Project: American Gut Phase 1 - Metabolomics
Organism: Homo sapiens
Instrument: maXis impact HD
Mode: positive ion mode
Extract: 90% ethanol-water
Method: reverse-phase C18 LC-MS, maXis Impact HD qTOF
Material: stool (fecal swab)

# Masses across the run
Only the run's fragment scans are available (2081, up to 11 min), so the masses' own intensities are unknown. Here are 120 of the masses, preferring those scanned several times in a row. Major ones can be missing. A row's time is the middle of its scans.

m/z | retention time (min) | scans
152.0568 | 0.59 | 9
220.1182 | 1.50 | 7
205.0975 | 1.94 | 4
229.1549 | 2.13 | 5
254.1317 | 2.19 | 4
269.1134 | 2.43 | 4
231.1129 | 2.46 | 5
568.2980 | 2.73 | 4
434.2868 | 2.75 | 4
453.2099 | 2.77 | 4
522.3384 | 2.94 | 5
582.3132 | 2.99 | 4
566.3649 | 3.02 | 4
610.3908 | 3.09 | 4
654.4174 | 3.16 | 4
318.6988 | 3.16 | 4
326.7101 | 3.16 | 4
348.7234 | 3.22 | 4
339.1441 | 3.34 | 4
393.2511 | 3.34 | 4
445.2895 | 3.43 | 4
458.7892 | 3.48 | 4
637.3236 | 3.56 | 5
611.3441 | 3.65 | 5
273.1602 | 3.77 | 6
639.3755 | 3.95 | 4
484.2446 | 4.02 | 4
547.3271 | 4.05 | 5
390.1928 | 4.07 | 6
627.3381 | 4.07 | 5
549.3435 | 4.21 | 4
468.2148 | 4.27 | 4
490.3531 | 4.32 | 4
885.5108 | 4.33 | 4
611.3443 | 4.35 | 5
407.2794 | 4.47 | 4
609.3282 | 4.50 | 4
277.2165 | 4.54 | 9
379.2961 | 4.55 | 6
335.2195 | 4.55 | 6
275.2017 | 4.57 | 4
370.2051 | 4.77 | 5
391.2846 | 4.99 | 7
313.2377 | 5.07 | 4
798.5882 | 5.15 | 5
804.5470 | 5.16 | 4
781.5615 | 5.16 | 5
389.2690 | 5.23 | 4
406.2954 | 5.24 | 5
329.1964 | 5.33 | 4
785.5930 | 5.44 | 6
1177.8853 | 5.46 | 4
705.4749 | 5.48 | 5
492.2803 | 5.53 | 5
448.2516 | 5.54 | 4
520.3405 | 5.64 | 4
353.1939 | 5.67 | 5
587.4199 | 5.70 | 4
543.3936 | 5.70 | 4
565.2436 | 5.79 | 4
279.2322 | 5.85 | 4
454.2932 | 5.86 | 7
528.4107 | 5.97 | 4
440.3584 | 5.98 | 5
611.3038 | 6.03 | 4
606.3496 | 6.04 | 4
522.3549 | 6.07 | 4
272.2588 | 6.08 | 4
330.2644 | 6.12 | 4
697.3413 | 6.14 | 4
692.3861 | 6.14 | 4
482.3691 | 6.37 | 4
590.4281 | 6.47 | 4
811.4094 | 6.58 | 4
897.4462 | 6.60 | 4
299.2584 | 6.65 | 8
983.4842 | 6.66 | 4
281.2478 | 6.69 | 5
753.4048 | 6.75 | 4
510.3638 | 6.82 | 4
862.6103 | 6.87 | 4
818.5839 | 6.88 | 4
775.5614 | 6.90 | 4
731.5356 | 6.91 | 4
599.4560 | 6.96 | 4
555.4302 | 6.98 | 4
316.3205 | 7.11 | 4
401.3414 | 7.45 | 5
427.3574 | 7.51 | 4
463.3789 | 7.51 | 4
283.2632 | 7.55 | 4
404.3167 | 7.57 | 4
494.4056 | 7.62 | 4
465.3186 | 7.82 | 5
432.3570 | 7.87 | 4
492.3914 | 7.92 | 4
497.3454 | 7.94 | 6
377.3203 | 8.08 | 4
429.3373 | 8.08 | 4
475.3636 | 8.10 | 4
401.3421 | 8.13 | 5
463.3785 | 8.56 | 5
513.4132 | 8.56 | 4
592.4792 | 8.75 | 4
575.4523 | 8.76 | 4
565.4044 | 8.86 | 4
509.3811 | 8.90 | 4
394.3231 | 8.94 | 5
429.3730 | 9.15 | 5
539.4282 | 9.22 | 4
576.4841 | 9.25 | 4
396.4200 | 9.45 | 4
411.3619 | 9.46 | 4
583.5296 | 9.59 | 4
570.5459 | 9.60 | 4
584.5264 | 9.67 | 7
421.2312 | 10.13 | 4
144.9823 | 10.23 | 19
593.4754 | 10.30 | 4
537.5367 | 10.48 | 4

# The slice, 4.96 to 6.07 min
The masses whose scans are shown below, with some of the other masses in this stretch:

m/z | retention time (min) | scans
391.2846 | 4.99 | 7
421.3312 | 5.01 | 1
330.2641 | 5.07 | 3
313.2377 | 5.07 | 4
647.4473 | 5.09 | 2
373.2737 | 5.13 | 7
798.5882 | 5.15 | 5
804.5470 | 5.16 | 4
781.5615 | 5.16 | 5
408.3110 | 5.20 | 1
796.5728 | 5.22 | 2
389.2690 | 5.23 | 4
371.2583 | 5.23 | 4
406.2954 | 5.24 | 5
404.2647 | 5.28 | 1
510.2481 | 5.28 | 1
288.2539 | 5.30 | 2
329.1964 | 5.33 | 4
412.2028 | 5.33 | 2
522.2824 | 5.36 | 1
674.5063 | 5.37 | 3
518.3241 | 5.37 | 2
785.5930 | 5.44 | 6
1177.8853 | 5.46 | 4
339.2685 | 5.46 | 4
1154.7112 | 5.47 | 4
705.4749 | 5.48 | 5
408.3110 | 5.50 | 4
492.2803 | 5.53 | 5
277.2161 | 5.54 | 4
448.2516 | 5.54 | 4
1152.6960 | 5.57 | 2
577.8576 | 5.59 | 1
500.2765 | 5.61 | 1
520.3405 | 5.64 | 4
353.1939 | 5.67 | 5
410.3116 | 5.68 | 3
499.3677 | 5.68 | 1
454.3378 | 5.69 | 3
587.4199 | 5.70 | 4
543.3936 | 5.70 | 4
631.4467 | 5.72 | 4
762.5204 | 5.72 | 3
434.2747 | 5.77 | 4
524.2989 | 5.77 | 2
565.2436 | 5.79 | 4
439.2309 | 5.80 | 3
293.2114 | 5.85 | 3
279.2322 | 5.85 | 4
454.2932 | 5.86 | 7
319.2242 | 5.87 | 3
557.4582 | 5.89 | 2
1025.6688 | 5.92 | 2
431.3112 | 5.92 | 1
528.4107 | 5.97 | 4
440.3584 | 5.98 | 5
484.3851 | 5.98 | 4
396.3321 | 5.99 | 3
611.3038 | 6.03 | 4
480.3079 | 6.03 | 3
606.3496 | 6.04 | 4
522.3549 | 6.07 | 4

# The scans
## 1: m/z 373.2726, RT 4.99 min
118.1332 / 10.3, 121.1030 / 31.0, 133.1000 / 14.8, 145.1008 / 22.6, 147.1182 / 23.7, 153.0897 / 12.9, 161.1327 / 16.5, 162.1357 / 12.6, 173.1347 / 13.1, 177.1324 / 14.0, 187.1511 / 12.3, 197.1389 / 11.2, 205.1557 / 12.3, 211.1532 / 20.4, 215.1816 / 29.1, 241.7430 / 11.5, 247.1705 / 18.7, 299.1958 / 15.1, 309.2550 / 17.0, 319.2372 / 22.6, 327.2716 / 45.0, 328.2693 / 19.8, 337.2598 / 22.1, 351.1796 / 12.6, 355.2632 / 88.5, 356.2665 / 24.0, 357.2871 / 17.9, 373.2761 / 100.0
Ion formula probably C24H37O3+.

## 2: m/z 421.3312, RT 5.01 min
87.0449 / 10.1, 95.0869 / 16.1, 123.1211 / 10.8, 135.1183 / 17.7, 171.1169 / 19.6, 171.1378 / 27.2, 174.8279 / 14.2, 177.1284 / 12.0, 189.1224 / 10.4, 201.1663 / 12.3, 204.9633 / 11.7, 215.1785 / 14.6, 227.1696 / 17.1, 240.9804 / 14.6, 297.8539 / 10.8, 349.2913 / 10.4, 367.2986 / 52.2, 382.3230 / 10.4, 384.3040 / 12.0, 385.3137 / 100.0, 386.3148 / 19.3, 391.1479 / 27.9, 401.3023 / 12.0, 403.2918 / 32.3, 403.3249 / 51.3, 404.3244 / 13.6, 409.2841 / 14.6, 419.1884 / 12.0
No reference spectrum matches. No formula scored well. Losses from the precursor: 3 H2O to 367.2986. By mass alone: 171.1169 C13H15+, 87.0449 C4H7O2+.

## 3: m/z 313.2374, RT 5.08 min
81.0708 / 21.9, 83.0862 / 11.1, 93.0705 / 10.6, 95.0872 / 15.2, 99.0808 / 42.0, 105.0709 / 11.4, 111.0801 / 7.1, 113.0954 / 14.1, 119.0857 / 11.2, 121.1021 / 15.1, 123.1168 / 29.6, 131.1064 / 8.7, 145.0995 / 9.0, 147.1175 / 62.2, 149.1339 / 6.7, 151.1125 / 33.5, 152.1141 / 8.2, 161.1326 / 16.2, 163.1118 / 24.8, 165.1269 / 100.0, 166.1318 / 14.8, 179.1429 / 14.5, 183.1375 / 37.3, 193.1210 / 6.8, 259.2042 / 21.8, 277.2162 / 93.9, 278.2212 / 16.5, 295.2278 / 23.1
Composition C18H33O4+; not identified further. (p = 0.99).
Peak formulas, by exact mass: m/z 295.2278 C18H31O3+ loss of H2O; m/z 277.2162 C18H29O2+ loss of 2 H2O; m/z 183.1375 C11H19O2+ loss of C7H14O2; m/z 179.1429 C12H19O+ loss of C6H14O3; m/z 165.1269 C11H17O+ loss of C7H16O3; m/z 163.1118 C11H15O+; m/z 161.1326 C12H17+; m/z 151.1125 C10H15O+ loss of C8H18O3; m/z 147.1175 C11H15+; m/z 131.1064 C7H15O2+ loss of C11H18O2; m/z 123.1168 C9H15+ loss of C9H18O4; m/z 121.1021 C9H13+ loss of C9H20O4; m/z 119.0857 C9H11+; m/z 113.0954 C7H13O+; m/z 111.0801 C7H11O+; m/z 105.0709 C8H9+; m/z 99.0808 C6H11O+; m/z 93.0705 C7H9+; m/z 83.0862 C6H11+; m/z 81.0708 C6H9+

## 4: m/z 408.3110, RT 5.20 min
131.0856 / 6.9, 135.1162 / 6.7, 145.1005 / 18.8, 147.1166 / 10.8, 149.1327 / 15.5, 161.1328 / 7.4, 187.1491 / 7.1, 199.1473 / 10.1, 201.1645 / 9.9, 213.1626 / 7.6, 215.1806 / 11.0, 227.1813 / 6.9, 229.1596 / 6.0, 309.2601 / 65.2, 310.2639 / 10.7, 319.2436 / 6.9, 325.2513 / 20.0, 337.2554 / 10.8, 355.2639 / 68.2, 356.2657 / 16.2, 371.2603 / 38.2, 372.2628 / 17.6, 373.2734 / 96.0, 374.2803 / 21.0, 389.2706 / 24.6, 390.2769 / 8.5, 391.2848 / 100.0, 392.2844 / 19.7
[M+NH4]+ of C24H38O4; probably 12-Ketolithocholic acid, CC(CCC(=O)O)C1CCC2C3CCC4CC(O)CCC4(C)C3CC(=O)C12C or a near isomer. (p = 0.80). Class: Steroids and steroid derivatives.
Structure candidates for C24H38O4 [M+NH4]+, most likely first: 0.47 12-Ketolithocholic acid, CC(CCC(=O)O)C1CCC2C3CCC4CC(O)CCC4(C)C3CC(=O)C12C; 0.07 3a,7k-chenodeoxy-cholic-acid, CC(CCC(=O)O)C1CCC2C3C(=O)CC4CC(O)CCC4(C)C3CCC12C; 0.04 3beta-Hydroxy-11-oxo-5beta-cholan-24-oic Acid, CC(CCC(=O)O)C1CCC2C3CCC4CC(O)CCC4(C)C3C(=O)CC12C; 0.03 CC(CCC(=O)O)C1CCC2C3CCC4CCCCC4(C)C3C(=O)C(O)C12C; 0.39 none of these
Peak formulas, by exact mass: m/z 391.2848 C24H39O4+ loss of NH3; m/z 374.2803 C24H38O3+•; m/z 373.2734 C24H37O3+ loss of H2O + NH3; m/z 355.2639 C24H35O2+ loss of 2 H2O + NH3; m/z 325.2513 C23H33O+; m/z 319.2436 C24H31+; m/z 215.1806 C16H23+ loss of C8H19NO4; m/z 201.1645 C15H21+; m/z 199.1473 C15H19+; m/z 187.1491 C14H19+; m/z 161.1328 C12H17+; m/z 149.1327 C11H17+; m/z 147.1166 C11H15+; m/z 145.1005 C11H13+; m/z 135.1162 C10H15+; m/z 131.0856 C10H11+

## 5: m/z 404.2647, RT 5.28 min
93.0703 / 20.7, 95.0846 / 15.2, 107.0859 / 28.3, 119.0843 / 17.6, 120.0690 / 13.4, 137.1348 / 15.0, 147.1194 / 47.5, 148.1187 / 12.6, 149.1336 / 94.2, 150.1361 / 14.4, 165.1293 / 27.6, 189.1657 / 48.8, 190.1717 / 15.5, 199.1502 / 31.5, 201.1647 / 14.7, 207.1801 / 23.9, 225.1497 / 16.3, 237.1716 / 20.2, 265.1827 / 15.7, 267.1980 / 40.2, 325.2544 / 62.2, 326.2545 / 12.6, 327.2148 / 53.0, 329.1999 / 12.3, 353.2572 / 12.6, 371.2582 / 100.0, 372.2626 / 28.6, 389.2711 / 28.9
Composition C20H38NO7+; not identified further. A better scan would help confirm this.

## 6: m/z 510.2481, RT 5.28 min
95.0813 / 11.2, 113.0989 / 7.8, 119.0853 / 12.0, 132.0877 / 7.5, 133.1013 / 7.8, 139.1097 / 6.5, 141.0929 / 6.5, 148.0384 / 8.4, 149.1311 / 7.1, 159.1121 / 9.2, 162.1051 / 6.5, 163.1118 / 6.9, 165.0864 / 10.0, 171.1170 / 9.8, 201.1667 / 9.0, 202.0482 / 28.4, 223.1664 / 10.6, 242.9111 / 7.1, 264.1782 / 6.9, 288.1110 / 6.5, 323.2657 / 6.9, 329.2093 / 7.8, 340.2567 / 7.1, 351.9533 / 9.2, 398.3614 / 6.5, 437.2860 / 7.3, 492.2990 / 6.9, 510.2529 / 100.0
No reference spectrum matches. No formula scored well. By mass alone: 171.1170 C13H15+, 133.1013 C10H13+, 119.0853 C9H11+.

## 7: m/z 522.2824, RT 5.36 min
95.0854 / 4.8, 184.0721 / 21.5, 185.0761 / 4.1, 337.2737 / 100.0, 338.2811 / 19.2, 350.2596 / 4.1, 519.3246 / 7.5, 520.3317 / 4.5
Tentatively the lipid LPS 18:2 (C24H44NO9P, [M+H]+). (p = 0.55).
Peak formulas, by exact mass: m/z 338.2811 C17H41NO3P+ loss of C7H4O6; m/z 337.2737 C21H37O3+ loss of C3H8NO6P; m/z 95.0854 C7H11+

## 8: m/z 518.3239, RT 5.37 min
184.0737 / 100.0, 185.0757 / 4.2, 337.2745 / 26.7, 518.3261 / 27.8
Tentatively the lipid LPC 18:3 (C26H48NO7P, [M+H]+). (p = 0.65).
Peak formulas, by exact mass: m/z 337.2745 C21H37O3+ loss of C5H12NO4P; m/z 184.0737 C5H15NO4P+

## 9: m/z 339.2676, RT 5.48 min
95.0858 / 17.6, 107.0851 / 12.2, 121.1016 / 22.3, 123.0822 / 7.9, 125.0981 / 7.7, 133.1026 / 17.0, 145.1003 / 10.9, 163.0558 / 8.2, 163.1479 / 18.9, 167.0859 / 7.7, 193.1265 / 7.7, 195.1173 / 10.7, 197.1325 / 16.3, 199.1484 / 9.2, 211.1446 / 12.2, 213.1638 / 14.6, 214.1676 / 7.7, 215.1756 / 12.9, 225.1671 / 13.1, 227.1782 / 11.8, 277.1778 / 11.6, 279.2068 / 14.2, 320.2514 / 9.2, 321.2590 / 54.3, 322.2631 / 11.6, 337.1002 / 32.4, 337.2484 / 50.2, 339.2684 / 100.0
Ion formula probably C24H35O+. A better scan would help confirm this.

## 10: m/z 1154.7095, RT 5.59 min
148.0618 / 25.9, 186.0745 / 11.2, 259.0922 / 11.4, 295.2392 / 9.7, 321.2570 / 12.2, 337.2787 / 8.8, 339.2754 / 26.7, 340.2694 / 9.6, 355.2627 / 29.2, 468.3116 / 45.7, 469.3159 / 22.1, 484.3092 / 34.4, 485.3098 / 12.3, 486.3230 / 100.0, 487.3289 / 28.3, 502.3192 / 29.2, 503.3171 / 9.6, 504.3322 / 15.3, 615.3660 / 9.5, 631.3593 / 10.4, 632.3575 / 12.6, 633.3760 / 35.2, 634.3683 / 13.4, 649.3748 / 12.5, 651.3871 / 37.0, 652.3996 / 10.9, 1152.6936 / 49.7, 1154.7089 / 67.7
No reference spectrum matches. No formula scored well. By mass alone: 148.0618 C6H6N5+.

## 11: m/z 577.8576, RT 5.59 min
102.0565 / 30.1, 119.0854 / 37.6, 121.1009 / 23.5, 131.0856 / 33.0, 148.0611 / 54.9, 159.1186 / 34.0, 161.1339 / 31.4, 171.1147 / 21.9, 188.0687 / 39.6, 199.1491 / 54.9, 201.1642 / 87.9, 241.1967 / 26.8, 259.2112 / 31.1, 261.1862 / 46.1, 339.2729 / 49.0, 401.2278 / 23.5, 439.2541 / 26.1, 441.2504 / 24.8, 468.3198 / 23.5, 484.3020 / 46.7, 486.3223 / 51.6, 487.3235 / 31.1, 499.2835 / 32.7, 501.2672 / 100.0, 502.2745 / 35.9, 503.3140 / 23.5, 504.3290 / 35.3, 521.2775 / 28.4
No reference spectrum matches. No formula scored well. By mass alone: 131.0856 C10H11+, 121.1009 C9H13+, 119.0854 C9H11+.

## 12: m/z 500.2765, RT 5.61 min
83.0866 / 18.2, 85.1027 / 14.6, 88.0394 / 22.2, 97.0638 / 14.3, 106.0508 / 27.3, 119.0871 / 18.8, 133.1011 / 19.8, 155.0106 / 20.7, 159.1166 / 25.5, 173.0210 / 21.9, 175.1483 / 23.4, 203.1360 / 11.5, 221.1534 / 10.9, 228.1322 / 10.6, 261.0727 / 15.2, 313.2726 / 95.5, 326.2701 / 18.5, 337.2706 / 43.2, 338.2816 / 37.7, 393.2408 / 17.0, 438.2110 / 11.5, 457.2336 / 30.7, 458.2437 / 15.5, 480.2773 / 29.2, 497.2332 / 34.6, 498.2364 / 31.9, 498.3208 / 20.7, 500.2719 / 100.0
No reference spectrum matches. No formula scored well. By mass alone: 159.1166 C12H15+, 133.1011 C10H13+, 88.0394 C3H6NO2+.

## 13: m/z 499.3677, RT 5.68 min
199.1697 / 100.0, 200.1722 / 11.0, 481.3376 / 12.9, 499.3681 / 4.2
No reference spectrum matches. Tentative formulas, best first: C26H51N4O3S+, score 0.12.

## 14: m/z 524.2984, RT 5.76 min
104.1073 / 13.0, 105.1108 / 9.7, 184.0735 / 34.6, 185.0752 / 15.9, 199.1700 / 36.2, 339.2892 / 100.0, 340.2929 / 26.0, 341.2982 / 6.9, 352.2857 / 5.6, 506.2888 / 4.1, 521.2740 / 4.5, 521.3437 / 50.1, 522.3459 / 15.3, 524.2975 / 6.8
C24H47NO9P+; most likely C24H46NO9P as [M+H]+. No structure assigned. (p = 0.83). Class: Glycerophospholipids.
Peak formulas, by exact mass: m/z 524.2975 precursor; m/z 506.2888 C24H45NO8P+ loss of H2O; m/z 352.2857 C21H38NO3+ loss of C3H9O6P; m/z 339.2892 C21H39O3+ loss of C3H8NO6P; m/z 199.1700 C12H23O2+; m/z 184.0735 C5H15NO4P+; m/z 104.1073 C5H14NO+

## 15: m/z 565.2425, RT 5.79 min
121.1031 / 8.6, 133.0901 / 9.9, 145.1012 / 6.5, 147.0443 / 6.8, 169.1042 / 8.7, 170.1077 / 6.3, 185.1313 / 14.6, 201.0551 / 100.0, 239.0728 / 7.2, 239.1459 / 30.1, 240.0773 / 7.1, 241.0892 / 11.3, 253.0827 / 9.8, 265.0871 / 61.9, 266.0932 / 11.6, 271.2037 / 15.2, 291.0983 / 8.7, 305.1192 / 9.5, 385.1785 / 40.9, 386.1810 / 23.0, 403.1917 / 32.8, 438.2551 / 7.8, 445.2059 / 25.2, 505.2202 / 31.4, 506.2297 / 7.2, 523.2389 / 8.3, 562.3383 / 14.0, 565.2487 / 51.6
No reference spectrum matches. No formula scored well. Losses from the precursor: C2H4O2 to 505.2202, C6H12O6 to 385.1785. By mass alone: 145.1012 C11H13+.

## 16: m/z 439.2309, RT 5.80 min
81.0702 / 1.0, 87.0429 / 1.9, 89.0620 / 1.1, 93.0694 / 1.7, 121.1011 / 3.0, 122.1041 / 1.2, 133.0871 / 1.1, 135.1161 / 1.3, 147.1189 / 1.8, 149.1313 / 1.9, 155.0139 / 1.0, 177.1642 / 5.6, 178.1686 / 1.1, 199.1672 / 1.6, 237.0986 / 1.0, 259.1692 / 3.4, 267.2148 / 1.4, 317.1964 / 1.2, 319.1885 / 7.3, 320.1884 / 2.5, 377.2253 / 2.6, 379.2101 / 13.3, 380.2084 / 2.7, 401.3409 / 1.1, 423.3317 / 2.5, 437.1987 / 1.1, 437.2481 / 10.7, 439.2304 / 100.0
Ion formula probably C21H36NaO8+. A better scan would help confirm this.

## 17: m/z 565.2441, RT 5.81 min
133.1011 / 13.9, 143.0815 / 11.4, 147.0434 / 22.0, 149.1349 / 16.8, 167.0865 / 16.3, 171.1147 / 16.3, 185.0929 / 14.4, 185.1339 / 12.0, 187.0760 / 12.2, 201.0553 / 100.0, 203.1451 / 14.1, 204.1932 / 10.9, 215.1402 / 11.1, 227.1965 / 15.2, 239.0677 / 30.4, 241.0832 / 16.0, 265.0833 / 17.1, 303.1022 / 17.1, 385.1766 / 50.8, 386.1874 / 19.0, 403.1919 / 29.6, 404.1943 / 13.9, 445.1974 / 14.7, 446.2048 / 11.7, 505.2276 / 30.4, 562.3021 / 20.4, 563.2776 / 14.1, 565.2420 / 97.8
Composition C32H37O9+; not identified further. A better scan would help confirm this.

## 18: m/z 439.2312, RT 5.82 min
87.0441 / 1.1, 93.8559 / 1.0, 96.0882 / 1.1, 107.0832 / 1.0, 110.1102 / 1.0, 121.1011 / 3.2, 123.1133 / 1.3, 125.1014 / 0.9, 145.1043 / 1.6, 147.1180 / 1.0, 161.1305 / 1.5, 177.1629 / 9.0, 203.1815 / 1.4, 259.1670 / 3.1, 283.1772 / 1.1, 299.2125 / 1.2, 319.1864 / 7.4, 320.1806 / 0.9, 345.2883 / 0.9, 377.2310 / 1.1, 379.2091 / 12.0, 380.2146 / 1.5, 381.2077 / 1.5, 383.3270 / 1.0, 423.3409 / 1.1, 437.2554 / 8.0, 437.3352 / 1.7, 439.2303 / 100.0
Ion formula probably C21H36NaO8+. A better scan would help confirm this.

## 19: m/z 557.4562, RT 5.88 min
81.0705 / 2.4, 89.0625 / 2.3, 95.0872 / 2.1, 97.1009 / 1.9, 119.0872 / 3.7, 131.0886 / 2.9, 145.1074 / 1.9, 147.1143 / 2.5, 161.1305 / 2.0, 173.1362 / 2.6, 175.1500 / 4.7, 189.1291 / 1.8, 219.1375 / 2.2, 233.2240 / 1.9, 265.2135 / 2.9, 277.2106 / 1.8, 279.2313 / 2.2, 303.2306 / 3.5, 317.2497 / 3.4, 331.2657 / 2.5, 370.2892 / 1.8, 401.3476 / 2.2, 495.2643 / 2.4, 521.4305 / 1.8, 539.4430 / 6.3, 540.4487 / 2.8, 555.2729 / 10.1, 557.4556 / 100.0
Ion formula probably C36H61O4+.

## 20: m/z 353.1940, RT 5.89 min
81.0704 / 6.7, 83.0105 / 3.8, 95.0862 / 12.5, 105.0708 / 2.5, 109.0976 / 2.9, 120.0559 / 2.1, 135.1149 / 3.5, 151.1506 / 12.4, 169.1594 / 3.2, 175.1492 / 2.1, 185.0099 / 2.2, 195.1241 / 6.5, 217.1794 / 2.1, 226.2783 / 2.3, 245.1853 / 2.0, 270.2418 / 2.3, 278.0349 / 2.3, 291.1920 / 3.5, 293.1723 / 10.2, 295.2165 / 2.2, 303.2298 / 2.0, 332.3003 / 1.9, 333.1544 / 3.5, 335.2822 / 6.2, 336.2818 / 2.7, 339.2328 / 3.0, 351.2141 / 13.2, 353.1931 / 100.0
Composition C17H30NaO6+; not identified further. A better scan would help confirm this.

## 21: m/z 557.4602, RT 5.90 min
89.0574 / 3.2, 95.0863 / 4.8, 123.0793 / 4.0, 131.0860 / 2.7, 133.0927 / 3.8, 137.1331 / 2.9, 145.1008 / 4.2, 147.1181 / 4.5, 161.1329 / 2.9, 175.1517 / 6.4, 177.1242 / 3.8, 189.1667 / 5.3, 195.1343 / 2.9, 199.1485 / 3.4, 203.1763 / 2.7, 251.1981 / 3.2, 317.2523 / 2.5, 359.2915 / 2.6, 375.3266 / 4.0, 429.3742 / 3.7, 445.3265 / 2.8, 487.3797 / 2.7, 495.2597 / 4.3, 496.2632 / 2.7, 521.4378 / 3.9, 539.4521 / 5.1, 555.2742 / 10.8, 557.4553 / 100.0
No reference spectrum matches. No formula scored well. Losses from the precursor: 2 H2O to 521.4378. By mass alone: 161.1329 C12H17+, 145.1008 C11H13+, 137.1331 C10H17+, 131.0860 C10H11+, 95.0863 C7H11+.

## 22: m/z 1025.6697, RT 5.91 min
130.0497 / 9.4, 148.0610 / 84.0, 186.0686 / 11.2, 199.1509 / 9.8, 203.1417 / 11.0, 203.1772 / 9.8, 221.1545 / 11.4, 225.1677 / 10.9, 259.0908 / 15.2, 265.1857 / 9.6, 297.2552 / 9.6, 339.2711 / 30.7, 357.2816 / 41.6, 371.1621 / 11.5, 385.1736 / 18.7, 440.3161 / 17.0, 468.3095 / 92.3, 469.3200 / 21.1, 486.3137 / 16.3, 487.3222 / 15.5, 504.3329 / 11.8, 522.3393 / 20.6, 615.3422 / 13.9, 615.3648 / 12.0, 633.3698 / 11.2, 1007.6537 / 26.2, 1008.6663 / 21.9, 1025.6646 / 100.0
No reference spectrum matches. No formula scored well. By mass alone: 130.0497 C5H8NO3+.

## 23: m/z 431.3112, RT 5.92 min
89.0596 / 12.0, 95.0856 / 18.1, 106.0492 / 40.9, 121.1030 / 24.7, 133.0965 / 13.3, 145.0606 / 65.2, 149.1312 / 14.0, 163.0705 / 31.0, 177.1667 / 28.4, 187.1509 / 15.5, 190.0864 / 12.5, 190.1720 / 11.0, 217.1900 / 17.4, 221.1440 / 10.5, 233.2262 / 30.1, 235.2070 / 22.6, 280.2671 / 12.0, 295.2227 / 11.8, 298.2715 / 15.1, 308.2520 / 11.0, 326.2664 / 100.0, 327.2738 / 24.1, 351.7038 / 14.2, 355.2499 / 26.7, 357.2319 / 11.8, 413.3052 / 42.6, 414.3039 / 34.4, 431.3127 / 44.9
Ion formula probably C22H43N2O6+. A better scan would help confirm this.

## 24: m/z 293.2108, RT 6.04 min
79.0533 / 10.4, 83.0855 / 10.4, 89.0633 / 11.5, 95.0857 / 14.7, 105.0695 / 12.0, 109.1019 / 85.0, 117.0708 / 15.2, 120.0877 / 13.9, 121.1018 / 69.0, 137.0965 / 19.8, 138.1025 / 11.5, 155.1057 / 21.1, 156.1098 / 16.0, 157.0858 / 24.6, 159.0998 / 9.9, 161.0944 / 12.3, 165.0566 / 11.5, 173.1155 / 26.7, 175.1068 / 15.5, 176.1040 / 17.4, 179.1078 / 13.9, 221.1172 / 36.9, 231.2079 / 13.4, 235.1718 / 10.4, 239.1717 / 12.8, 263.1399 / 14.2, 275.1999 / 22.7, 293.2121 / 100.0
Ion formula probably C18H29O3+. (p = 0.89).
Peak formulas, by exact mass: m/z 293.2121 precursor; m/z 275.1999 C18H27O2+ loss of H2O; m/z 221.1172 C13H17O3+ loss of C5H12; m/z 179.1078 C11H15O2+ loss of C7H14O; m/z 157.0858 C8H13O3+ loss of C10H16; m/z 137.0965 C9H13O+ loss of C9H16O2; m/z 121.1018 C9H13+ loss of C9H16O3; m/z 117.0708 C9H9+ loss of C9H20O3; m/z 109.1019 C8H13+ loss of C10H16O3; m/z 105.0695 C8H9+ loss of C10H20O3; m/z 95.0857 C7H11+ loss of C11H18O3; m/z 83.0855 C6H11+; m/z 79.0533 C6H7+

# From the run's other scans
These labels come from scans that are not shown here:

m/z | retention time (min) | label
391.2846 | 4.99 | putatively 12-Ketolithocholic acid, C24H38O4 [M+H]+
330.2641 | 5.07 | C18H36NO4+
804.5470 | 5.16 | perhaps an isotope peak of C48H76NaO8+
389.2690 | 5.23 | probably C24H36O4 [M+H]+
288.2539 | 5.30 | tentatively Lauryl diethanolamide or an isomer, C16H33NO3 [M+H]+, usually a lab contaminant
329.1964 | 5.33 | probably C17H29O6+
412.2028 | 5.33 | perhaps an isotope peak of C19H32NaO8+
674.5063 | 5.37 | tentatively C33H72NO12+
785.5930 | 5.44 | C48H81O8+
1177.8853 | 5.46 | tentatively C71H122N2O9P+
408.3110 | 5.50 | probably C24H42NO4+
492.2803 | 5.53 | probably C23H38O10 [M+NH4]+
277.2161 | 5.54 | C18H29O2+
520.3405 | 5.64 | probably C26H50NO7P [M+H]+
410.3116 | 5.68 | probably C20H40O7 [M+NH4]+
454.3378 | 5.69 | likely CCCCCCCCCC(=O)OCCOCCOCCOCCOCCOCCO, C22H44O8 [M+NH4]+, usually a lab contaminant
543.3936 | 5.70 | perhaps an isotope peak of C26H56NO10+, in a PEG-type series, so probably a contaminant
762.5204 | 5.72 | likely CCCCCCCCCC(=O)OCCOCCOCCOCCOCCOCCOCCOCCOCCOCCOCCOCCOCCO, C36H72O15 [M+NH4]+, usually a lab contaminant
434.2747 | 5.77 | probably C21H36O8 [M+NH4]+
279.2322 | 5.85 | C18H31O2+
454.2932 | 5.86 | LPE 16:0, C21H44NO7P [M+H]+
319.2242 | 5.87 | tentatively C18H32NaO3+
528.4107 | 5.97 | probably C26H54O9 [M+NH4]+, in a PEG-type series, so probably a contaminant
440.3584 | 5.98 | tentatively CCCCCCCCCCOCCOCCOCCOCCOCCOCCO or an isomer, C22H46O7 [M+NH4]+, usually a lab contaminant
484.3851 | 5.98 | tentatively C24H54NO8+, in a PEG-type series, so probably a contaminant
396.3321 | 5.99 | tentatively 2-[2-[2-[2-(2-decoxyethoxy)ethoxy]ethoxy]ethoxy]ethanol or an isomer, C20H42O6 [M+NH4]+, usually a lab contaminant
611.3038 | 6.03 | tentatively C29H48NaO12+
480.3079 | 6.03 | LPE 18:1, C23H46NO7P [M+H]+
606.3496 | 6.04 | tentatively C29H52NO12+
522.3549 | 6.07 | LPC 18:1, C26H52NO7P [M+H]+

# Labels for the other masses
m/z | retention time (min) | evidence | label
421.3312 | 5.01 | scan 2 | unlabelled
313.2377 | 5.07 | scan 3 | C18H33O4+
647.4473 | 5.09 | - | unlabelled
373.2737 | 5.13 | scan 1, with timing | probably [M+H-H2O]+ of the molecule that gives 408.3110 (likely 12-Ketolithocholic acid or an isomer)
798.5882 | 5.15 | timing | probably [2M+NH4]+ of the molecule that gives 408.3110 (likely 12-Ketolithocholic acid or an isomer)
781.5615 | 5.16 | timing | probably [2M+H]+ of the molecule that gives 408.3110 (likely 12-Ketolithocholic acid or an isomer)
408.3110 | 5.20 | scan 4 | likely 12-Ketolithocholic acid or an isomer, C24H38O4 [M+NH4]+
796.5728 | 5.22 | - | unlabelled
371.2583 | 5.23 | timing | probably [M+H-H2O]+ of the molecule that gives 389.2690 (C24H36O4)
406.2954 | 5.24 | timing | probably [M+NH4]+ of the molecule that gives 389.2690 (C24H36O4)
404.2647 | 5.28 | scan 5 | probably C20H38NO7+
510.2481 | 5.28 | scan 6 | unlabelled
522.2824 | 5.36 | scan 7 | tentatively LPS 18:2, C24H44NO9P [M+H]+
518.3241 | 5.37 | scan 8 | tentatively LPC 18:3, C26H48NO7P [M+H]+
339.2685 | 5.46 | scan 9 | tentatively C24H35O+
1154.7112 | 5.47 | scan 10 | unlabelled
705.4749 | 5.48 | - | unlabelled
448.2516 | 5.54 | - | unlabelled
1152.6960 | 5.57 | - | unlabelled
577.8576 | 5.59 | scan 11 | unlabelled
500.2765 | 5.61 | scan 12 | unlabelled
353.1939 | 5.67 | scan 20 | probably C17H30NaO6+
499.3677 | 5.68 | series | probably a PEG-type polymer or detergent, in a series 44.026 Da apart in neutral mass
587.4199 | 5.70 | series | probably a PEG-type polymer or detergent, in a series 44.026 Da apart in neutral mass
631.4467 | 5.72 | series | probably a PEG-type polymer or detergent, in a series 44.026 Da apart in neutral mass
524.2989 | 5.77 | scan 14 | probably C24H46NO9P [M+H]+
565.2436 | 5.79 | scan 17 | probably C32H37O9+
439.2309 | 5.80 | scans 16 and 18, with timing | probably [M+Na]+ of the molecule that gives 434.2747 (C21H36O8)
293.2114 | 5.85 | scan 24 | tentatively C18H29O3+
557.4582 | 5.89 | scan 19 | tentatively C36H61O4+
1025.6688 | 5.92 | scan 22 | unlabelled
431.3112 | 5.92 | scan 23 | tentatively C22H43N2O6+

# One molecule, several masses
- At 5.20 min, 4 masses probably come from one molecule, likely 12-Ketolithocholic acid or an isomer (C24H38O4): 408.3110 [M+NH4]+, 373.2737 [M+H-H2O]+, 781.5615 [2M+H]+ and 798.5882 [2M+NH4]+.
- At 5.23 min, 3 masses probably come from one molecule, C24H36O4: 389.2690 [M+H]+, 406.2954 [M+NH4]+ and 371.2583 [M+H-H2O]+.
- At 5.77 min, 2 masses probably come from one molecule, C21H36O8: 434.2747 [M+NH4]+ and 439.2309 [M+Na]+.